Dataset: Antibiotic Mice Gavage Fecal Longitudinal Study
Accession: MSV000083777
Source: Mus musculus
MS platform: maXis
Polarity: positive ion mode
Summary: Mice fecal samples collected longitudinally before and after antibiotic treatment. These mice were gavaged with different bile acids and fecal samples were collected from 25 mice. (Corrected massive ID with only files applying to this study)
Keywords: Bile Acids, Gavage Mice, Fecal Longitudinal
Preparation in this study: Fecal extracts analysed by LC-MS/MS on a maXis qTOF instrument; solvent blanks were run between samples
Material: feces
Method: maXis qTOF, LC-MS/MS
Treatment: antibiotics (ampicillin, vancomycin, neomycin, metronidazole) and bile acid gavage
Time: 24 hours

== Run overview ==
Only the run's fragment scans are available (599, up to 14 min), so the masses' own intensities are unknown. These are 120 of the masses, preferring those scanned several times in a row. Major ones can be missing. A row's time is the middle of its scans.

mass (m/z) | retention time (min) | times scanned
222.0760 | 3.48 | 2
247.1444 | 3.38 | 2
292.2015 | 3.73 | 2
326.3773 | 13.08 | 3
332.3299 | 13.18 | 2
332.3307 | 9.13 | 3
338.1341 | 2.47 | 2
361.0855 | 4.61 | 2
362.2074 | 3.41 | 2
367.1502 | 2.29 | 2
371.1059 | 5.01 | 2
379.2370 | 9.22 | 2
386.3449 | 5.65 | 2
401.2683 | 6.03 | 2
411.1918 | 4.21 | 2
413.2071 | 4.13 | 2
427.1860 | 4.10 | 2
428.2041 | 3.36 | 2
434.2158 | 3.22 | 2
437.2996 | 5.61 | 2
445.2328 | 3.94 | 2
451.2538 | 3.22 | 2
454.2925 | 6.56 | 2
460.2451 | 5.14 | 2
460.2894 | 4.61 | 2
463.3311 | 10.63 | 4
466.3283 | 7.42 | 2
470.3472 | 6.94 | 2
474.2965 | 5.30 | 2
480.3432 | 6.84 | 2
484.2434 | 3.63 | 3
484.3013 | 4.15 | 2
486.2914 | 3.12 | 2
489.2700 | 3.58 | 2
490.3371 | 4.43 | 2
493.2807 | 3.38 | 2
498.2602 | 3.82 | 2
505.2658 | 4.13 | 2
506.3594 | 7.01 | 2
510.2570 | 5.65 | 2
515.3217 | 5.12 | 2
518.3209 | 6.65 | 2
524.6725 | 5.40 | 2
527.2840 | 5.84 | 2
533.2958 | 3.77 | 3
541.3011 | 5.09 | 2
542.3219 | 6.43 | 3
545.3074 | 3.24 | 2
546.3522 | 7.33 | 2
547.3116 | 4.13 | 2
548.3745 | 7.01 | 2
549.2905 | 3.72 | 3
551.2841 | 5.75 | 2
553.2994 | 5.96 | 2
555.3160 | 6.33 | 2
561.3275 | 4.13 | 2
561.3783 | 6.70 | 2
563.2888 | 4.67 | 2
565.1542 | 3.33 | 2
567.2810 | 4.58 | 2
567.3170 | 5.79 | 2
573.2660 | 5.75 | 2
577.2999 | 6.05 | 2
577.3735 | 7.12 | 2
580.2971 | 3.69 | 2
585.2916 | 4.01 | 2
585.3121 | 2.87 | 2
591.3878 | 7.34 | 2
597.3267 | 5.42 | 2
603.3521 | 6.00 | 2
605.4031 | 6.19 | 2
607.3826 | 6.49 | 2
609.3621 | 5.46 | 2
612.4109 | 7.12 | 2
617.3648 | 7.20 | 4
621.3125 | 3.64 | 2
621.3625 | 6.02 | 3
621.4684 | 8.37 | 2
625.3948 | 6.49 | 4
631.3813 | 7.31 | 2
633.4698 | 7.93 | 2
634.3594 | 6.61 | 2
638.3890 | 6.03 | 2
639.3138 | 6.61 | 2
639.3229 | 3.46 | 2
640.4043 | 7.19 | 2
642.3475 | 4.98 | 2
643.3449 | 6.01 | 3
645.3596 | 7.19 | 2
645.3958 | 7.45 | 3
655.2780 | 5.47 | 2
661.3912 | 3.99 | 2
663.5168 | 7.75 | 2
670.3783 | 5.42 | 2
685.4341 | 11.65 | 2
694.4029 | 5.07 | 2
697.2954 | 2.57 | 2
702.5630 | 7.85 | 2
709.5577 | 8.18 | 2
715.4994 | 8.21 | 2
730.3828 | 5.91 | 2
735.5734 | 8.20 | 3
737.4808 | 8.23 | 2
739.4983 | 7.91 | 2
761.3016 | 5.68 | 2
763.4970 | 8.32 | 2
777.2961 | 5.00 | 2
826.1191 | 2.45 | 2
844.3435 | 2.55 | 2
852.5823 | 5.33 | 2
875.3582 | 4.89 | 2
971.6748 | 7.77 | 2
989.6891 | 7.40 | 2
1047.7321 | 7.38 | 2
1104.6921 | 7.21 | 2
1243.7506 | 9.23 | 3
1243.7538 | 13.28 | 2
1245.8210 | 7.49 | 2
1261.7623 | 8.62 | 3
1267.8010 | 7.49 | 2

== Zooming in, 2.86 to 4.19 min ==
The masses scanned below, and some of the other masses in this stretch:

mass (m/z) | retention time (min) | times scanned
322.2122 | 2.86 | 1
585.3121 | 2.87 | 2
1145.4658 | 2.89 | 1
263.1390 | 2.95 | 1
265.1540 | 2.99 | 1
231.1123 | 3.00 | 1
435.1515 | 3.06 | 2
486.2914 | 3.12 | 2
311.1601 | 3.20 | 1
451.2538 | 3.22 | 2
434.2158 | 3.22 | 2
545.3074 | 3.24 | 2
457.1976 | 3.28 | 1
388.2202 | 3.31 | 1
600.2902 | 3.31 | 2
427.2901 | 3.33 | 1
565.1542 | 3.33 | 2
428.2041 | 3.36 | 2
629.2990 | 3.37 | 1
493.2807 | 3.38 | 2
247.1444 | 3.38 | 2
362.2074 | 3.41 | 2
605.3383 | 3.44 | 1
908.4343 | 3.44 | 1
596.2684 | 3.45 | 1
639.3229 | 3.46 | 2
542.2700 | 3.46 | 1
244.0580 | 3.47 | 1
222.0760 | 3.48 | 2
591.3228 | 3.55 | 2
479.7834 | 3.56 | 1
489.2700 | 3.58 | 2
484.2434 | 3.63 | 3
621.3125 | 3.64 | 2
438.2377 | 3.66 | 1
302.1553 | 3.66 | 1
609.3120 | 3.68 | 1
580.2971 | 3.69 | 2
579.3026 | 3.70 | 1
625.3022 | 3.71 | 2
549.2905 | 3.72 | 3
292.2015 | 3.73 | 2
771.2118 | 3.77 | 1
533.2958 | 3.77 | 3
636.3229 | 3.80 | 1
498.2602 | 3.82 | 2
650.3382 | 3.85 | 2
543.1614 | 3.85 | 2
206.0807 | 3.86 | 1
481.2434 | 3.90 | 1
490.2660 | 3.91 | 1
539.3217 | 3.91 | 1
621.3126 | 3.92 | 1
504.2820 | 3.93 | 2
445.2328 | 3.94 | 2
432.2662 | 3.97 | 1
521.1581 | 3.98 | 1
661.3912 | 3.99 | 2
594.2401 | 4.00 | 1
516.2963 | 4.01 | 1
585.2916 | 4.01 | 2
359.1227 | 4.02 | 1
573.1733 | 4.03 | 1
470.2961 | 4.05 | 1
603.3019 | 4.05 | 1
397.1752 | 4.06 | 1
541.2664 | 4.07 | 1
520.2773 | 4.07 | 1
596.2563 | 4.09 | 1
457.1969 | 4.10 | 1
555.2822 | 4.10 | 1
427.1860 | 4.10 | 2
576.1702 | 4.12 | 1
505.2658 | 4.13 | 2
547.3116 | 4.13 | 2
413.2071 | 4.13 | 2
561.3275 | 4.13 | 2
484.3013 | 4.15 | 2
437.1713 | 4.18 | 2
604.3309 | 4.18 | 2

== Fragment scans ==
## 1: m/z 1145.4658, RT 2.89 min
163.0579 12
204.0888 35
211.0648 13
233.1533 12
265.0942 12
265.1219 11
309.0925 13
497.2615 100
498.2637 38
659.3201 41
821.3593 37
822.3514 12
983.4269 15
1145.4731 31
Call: Neutral losses: C12H20O10 to 821.3593. No formula scored well. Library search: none.

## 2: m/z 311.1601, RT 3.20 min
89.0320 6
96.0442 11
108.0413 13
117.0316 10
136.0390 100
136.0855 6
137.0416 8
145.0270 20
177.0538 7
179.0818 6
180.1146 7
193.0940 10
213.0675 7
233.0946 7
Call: Ranked ion formulas (unconfirmed): C15H23N2O5+, score 0.11. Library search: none.

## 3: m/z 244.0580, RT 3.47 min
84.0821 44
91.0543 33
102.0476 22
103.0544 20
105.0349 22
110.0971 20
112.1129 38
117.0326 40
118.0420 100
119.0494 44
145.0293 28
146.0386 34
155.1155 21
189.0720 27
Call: Ion formula C11H11NNaO4+; adduct and structure open. This ion alone may not settle the call.

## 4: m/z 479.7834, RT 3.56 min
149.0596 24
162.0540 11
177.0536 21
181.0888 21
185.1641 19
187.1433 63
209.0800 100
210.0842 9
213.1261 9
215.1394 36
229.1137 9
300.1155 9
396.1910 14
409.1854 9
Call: No formula scored well. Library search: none.

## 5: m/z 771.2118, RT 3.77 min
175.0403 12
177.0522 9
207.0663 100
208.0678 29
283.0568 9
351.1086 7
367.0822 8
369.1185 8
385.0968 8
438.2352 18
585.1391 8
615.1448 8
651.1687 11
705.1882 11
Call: Ion formula C37H39O18+; adduct and structure open. This scan alone may not settle the call.

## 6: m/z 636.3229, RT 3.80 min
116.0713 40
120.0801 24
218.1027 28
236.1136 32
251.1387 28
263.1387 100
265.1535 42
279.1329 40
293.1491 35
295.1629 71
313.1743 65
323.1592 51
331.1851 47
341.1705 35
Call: Fragments with one fitting formula: 120.0801 C8H10N+, 116.0713 C5H10NO2+. No formula scored well. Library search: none.

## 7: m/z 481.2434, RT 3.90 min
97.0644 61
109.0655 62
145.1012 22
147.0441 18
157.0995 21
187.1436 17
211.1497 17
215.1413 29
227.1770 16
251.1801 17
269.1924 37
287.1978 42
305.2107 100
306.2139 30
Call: Neutral losses: C6H8O6 to 305.2107. Fragments with one fitting formula: 145.1012 C11H13+, 109.0655 C7H9O+. No formula scored well. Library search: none.

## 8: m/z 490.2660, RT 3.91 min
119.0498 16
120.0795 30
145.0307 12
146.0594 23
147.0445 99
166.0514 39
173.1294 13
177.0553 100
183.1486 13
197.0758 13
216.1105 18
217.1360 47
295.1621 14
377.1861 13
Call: Likely formula C24H35N5O6 ([M+H]+, ion C24H36N5O6+). This scan alone may not settle the call. (p = 0.89).
Peak formulas, by exact mass:
119.0498 = C8H7O+
146.0594 = C9H8NO+
147.0445 = C9H7O2+
177.0553 = C10H9O3+
183.1486 = C10H19N2O+
197.0758 = C5H13N2O6+
295.1621 = C10H23N4O6+
377.1861 = C23H25N2O3+

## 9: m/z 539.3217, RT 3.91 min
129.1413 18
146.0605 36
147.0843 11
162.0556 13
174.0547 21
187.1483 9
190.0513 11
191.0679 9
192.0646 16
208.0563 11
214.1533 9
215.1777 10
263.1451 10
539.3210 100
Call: Likely formula C30H42N4O5 ([M+H]+, ion C30H43N4O5+). This scan alone may not settle the call. (p = 0.92).
Peak formulas, by exact mass:
146.0605 = C9H8NO+
162.0556 = C9H8NO2+
174.0547 = C10H8NO2+
187.1483 = C14H19+
191.0679 = C9H9N3O2+•
192.0646 = C10H10NO3+
539.3210 = precursor
Candidates for C30H42N4O5 [M+H]+, with the chance of each:
12% COc1ccc(C=CC(=O)N2CCCCNCCCNC(c3ccc(O)cc3)CC(=O)NCCC2)cc1OC (in silico)
88% something else

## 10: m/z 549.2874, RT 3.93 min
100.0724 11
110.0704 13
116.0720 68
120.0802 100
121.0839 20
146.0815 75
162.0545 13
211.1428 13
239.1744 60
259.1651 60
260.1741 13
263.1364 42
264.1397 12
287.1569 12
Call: Fragments with one fitting formula: 146.0815 C6H12NO3+, 120.0802 C8H10N+, 110.0704 C5H8N3+. No formula scored well. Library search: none.

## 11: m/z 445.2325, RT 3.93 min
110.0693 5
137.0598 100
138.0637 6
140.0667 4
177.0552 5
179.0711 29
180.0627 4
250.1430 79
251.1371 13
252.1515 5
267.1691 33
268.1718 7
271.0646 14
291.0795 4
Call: [M+H]+ of C24H32N2O6; best candidate, uncertain: JBIR-94, COc1cc(CCC(=O)NCCCCNC(=O)CCc2ccc(O)c(OC)c2)ccc1O. (p = 0.56).
Peak formulas, by exact mass:
137.0598 = C8H9O2+
177.0552 = C10H9O3+
179.0711 = C10H11O3+
250.1430 = C14H20NO3+
267.1691 = C14H23N2O3+
Candidates for C24H32N2O6 [M+H]+, with the chance of each:
56% JBIR-94, COc1cc(CCC(=O)NCCCCNC(=O)CCc2ccc(O)c(OC)c2)ccc1O
3% COc1ccc(CCC(=O)NCCCCNC(=O)CCc2ccc(OC)c(O)c2)cc1O (in silico)
41% something else

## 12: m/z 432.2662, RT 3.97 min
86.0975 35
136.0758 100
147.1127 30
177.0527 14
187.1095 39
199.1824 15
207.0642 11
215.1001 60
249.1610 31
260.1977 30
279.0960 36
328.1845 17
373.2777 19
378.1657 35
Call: Fragments with one fitting formula: 147.1127 C6H15N2O2+, 136.0758 C8H10NO+. No formula scored well. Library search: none.

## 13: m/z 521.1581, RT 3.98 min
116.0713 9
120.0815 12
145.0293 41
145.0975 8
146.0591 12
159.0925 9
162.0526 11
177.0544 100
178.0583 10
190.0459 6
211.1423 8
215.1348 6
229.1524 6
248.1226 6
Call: Likely formula C24H28N2O9S ([M+H]+, ion C24H29N2O9S+). This scan alone may not settle the call. (p = 0.92).
Peak formulas, by exact mass:
116.0713 = C5H10NO2+
120.0815 = C8H10N+
145.0293 = C9H5O2+
145.0975 = C6H13N2O2+
146.0591 = C9H8NO+
159.0925 = C10H11N2+
177.0544 = C10H9O3+
Candidates for C24H28N2O9S [M+H]+, with the chance of each:
13% COc1cc(C=CC(=O)NCCCCNC(=O)C=Cc2ccc(OS(=O)(=O)O)c(OC)c2)ccc1O (in silico)
87% something else

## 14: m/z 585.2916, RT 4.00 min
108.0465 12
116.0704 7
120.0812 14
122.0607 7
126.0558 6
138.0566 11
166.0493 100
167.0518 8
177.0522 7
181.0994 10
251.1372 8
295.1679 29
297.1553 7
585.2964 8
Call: Best ion formula, uncertain: C30H41N4O8+. This ion alone may not settle the call. (p = 0.86).
Peak formulas, by exact mass:
116.0704 = C5H10NO2+
120.0812 = C8H10N+
122.0607 = C7H8NO+
126.0558 = C6H8NO2+
166.0493 = C8H8NO3+
585.2964 = precursor

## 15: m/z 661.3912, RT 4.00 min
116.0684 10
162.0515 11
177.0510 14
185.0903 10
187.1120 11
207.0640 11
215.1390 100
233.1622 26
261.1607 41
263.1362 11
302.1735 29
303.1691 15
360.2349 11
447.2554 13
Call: Likely formula C33H52N6O8 ([M+H]+, ion C33H53N6O8+). This scan alone may not settle the call. (p = 0.91).
Peak formulas, by exact mass:
162.0515 = C4H8N3O4+
185.0903 = C6H11N5O2+•
187.1120 = C13H15O+
215.1390 = C10H19N2O3+
261.1607 = C15H21N2O2+
303.1691 = C17H23N2O3+
447.2554 = C18H35N6O7+
Candidates for C33H52N6O8 [M+H]+, with the chance of each:
8% CC(C)CC(NC(=O)C(N)Cc1ccccc1)C(=O)NC(C(=O)NC(CO)C(=O)N1CCCC1C(=O)NC(C(=O)O)C(C)C)C(C)C (in silico)
4% CCC(C)C(NC(=O)C(N)Cc1ccccc1)C(=O)NC(C(=O)NC(CO)C(=O)N1CCCC1C(=O)NC(C(=O)O)C(C)C)C(C)C (in silico)
88% something else

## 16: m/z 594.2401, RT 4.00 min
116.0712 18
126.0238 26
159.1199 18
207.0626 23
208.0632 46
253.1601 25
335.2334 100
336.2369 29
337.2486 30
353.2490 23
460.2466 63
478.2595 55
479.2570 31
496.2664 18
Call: Likely formula C26H43NO10S2 ([M+H]+, ion C26H44NO10S2+).

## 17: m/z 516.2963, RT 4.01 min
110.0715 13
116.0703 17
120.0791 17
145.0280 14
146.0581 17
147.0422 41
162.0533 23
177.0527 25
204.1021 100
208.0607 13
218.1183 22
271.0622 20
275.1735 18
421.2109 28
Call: Best ion formula, uncertain: C26H46NO7S+. This scan alone may not settle the call. (p = 0.80).
Peak formulas, by exact mass:
116.0703 = C5H10NO2+
145.0280 = C9H5O2+
204.1021 = C12H14NO2+
208.0607 = C10H10NO4+
218.1183 = C13H16NO2+
271.0622 = C12H15O5S+
Candidates for C26H45NO7S [M+H]+, with the chance of each:
7% taurohyocholic acid, CC(CCC(=O)NCCS(=O)(=O)O)C1CCC2C3C(O)C(O)C4CC(O)CCC4(C)C3CCC12C
5% CC(CCC(=O)O)C1CCC2C3C(O)CC4CC(NCCS(=O)(=O)O)CCC4(C)C3CC(O)C12C
3% CC(CCC(=O)NCCS(=O)(=O)O)C1CCC2C3(O)CCC4CC(O)CCC4(C)C3CC(O)C12C
85% something else

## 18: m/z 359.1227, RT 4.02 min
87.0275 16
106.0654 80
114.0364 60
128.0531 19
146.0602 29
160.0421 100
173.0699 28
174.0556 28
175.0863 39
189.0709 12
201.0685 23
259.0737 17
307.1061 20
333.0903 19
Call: Fragments with one fitting formula: 106.0654 C7H8N+. No formula scored well. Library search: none.

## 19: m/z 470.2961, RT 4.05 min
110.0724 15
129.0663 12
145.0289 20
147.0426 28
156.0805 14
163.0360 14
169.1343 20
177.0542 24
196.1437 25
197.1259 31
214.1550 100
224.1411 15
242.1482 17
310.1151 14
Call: Best ion formula, uncertain: C22H40N5O6+. This scan alone may not settle the call. (p = 0.79).
Peak formulas, by exact mass:
129.0663 = C5H9N2O2+
145.0289 = C9H5O2+
147.0426 = C7H5N3O+•
156.0805 = C11H10N+
169.1343 = C9H17N2O+
177.0542 = C10H9O3+
196.1437 = C10H18N3O+
214.1550 = C10H20N3O2+
224.1411 = C13H20O3+•
310.1151 = C14H18N2O6+•
Candidates for C22H39N5O6 [M+H]+, with the chance of each:
16% Gln-Leu-Leu-Pro, CC(C)CC(NC(=O)C(N)CCC(N)=O)C(=O)NC(CC(C)C)C(=O)N1CCCC1C(=O)O
84% something else

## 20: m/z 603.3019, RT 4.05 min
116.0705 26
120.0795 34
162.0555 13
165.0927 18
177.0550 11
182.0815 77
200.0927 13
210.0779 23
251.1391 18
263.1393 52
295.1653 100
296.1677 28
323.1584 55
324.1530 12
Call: Likely formula C30H42N4O9 ([M+H]+, ion C30H43N4O9+). (p = 0.87).
Peak formulas, by exact mass:
116.0705 = C5H10NO2+
162.0555 = C9H8NO2+
177.0550 = C10H9O3+
182.0815 = C9H12NO3+
200.0927 = C9H14NO4+
210.0779 = C13H10N2O+•
251.1391 = C13H19N2O3+
263.1393 = C14H19N2O3+
295.1653 = C15H23N2O4+
323.1584 = C16H23N2O5+

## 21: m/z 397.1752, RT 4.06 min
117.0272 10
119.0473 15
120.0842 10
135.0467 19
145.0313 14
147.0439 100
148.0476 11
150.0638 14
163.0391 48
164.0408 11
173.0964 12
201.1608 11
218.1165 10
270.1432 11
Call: Likely formula C22H24N2O5 ([M+H]+, ion C22H25N2O5+). (p = 0.89). Likely class: Cinnamic acids and derivatives.
Peak formulas, by exact mass:
147.0439 = C9H7O2+
163.0391 = C9H7O3+
173.0964 = C12H13O+
218.1165 = C13H16NO2+
Candidates for C22H24N2O5 [M+H]+, with the chance of each:
39% O=C(C=Cc1ccc(O)cc1)NCCCCNC(=O)C=Cc1ccc(O)c(O)c1
3% NCCCCN(C(=O)C=Cc1ccc(O)cc1)C(=O)C=Cc1ccc(O)cc1O (in silico)
58% something else

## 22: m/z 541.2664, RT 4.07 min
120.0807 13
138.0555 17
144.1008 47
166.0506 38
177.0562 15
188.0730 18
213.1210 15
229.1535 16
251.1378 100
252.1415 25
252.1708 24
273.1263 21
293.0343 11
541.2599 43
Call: Fragments with one fitting formula: 138.0555 C7H8NO2+, 120.0807 C8H10N+. No formula scored well. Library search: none.

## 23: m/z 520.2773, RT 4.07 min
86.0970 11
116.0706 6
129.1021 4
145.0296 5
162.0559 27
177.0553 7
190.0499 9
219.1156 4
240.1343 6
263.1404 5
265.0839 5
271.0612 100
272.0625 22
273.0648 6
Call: Fragments with one fitting formula: 116.0706 C5H10NO2+, 86.0970 C5H12N+. Ranked ion formulas (unconfirmed): C23H43N3O8P+, score 0.15. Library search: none.

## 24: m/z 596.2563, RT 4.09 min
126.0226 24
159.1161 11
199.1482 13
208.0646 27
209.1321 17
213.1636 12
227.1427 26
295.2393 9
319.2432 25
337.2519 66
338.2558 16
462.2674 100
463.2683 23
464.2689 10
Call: Tentatively 3-Sulfocholyltaurine, CC(CCC(=O)NCCS(=O)(=O)O)C1CCC2C3C(O)CC4CC(OS(=O)(=O)O)CCC4(C)C3CC(O)C12C or a related isomer (C26H45NO10S2, [M+H]+). (p = 0.52).
Peak formulas, by exact mass:
126.0226 = C2H8NO3S+
159.1161 = C12H15+
199.1482 = C15H19+
208.0646 = C7H14NO4S+
209.1321 = C16H17+
213.1636 = C16H21+
227.1427 = C16H19O+
319.2432 = C24H31+
337.2519 = C24H33O+
462.2674 = C22H40NO9+
Candidates for C26H45NO10S2 [M+H]+, with the chance of each:
40% 3-Sulfocholyltaurine, CC(CCC(=O)NCCS(=O)(=O)O)C1CCC2C3C(O)CC4CC(OS(=O)(=O)O)CCC4(C)C3CC(O)C12C
13% CC(CCC(=O)NCCS(=O)(=O)O)C1CCC2C3C(OS(=O)(=O)O)CC4CC(O)CCC4(C)C3CC(O)C12C
6% CC(CCC(=O)NCCS(=O)(=O)O)C1CCC2C3C(OS(=O)(=O)O)C(O)C4CC(O)CCC4(C)C3CCC12C
41% something else

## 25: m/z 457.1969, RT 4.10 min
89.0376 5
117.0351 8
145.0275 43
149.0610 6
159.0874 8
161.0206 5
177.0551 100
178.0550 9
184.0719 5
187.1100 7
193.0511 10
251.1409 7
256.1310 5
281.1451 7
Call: Likely formula C24H28N2O7 ([M+H]+, ion C24H29N2O7+). This scan alone may not settle the call. (p = 0.75).
Peak formulas, by exact mass:
89.0376 = C7H5+
145.0275 = C9H5O2+
177.0551 = C10H9O3+
193.0511 = C13H7NO+•

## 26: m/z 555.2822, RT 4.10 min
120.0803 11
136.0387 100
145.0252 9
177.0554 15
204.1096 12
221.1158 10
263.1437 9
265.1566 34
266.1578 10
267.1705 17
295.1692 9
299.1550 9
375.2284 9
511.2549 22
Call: Fragments with one fitting formula: 120.0803 C8H10N+. No formula scored well. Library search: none.

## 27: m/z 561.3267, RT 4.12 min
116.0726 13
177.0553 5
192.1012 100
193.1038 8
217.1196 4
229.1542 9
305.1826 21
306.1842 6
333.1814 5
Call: Likely formula C29H44N4O7 ([M+H]+, ion C29H45N4O7+). (p = 0.89).
Peak formulas, by exact mass:
177.0553 = C10H9O3+
192.1012 = C11H14NO2+
229.1542 = C11H21N2O3+
305.1826 = C12H25N4O5+
333.1814 = C18H25N2O4+

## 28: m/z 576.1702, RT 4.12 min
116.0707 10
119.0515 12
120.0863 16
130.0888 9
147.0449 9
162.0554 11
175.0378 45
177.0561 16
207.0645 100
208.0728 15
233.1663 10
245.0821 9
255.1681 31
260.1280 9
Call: Best ion formula, uncertain: C27H30NO13+. This scan alone may not settle the call.

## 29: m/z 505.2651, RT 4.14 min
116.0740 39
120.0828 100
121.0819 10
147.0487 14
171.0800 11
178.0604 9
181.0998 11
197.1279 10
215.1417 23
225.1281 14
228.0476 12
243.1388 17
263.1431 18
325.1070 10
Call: Best ion formula, uncertain: C25H37N4O7+. Some main peaks are unassigned, so the spectrum may be mixed.

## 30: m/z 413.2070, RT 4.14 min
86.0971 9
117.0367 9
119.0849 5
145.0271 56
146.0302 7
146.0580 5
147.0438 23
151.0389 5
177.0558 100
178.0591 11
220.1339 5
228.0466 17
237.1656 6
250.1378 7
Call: Likely formula C23H28N2O5 ([M+H]+, ion C23H29N2O5+).

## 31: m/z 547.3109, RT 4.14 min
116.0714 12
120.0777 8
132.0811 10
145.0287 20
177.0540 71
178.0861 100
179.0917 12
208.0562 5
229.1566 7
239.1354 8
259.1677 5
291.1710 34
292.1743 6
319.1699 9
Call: Likely formula C28H42N4O7 ([M+H]+, ion C28H43N4O7+). This scan alone may not settle the call. (p = 0.75).
Peak formulas, by exact mass:
116.0714 = C5H10NO2+
132.0811 = C9H10N+
145.0287 = C9H5O2+
177.0540 = C10H9O3+
178.0861 = C10H12NO2+
208.0562 = C5H10N3O6+
239.1354 = C7H19N4O5+
291.1710 = C16H23N2O3+

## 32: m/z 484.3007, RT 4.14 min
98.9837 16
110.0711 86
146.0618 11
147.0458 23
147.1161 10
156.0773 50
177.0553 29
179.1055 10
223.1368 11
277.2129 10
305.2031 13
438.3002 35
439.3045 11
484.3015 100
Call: Fragments with one fitting formula: 147.1161 C11H15+, 110.0711 C5H8N3+. No formula scored well. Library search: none.

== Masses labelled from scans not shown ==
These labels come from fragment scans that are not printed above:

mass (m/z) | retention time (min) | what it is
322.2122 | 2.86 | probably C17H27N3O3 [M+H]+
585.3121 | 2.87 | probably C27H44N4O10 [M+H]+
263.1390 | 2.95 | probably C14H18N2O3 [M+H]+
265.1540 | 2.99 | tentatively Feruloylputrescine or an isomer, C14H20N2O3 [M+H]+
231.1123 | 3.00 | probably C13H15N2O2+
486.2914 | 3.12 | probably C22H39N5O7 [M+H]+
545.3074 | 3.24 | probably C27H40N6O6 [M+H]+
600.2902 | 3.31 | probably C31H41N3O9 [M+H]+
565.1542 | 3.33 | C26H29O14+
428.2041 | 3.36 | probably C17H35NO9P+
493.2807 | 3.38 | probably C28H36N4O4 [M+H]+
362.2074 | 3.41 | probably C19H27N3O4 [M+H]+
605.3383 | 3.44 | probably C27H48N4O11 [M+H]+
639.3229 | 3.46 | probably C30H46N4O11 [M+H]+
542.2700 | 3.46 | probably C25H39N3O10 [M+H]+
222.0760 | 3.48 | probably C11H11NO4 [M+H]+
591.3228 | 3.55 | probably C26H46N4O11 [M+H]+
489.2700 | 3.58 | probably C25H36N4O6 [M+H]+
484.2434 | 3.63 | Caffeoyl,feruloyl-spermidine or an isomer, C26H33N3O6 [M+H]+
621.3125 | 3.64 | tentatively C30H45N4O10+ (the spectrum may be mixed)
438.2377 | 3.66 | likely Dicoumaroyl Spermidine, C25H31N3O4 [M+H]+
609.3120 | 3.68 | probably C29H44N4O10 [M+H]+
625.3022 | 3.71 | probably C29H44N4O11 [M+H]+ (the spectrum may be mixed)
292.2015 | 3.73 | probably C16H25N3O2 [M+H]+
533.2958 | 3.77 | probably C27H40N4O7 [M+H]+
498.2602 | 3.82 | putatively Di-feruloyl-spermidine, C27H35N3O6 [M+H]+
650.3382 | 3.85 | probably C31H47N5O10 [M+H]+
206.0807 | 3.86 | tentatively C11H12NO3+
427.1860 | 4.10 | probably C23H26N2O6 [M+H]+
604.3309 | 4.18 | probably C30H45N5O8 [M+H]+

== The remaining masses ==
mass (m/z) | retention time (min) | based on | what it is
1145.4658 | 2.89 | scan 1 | not assigned
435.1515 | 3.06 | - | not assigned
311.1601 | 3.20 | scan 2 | not assigned
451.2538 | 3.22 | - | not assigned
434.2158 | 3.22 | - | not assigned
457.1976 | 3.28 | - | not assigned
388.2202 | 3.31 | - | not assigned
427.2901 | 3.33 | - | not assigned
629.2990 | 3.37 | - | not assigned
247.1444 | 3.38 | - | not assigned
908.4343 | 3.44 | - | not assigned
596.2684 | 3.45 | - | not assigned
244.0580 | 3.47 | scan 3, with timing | probably [M+Na]+ of the molecule that gives 222.0760 (C11H11NO4)
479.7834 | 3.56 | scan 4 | not assigned
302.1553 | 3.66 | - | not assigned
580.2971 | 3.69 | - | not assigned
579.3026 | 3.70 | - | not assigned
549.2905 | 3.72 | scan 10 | not assigned
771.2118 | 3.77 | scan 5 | probably C37H39O18+
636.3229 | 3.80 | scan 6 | not assigned
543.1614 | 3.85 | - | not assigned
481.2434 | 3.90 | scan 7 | not assigned
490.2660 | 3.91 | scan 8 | probably C24H35N5O6 [M+H]+
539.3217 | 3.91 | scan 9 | probably C30H42N4O5 [M+H]+
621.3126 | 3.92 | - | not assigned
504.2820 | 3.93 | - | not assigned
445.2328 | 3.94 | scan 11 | tentatively JBIR-94, C24H32N2O6 [M+H]+
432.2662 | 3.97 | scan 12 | not assigned
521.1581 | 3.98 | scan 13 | probably C24H28N2O9S [M+H]+
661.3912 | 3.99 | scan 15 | probably C33H52N6O8 [M+H]+
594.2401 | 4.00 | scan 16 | probably C26H43NO10S2 [M+H]+
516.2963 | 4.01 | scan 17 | tentatively C26H46NO7S+
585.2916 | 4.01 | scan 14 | tentatively C30H41N4O8+
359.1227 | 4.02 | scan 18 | not assigned
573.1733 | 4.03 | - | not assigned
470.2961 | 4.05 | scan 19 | tentatively C22H40N5O6+
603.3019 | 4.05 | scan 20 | probably C30H42N4O9 [M+H]+
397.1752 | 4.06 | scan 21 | probably C22H24N2O5 [M+H]+
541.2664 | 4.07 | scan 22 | not assigned
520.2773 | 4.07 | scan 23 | not assigned
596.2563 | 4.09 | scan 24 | tentatively 3-Sulfocholyltaurine or an isomer, C26H45NO10S2 [M+H]+
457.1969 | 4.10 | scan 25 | probably C24H28N2O7 [M+H]+
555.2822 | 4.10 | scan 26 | not assigned
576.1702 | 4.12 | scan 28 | tentatively C27H30NO13+
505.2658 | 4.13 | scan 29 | tentatively C25H37N4O7+ (the spectrum may be mixed)
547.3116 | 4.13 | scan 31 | probably C28H42N4O7 [M+H]+
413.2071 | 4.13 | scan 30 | probably C23H28N2O5 [M+H]+
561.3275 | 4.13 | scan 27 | probably C29H44N4O7 [M+H]+
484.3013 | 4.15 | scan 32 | not assigned
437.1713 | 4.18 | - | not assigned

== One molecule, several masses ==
- At 3.48 min, 2 masses probably come from one molecule, C11H11NO4: 222.0760 [M+H]+ and 244.0580 [M+Na]+.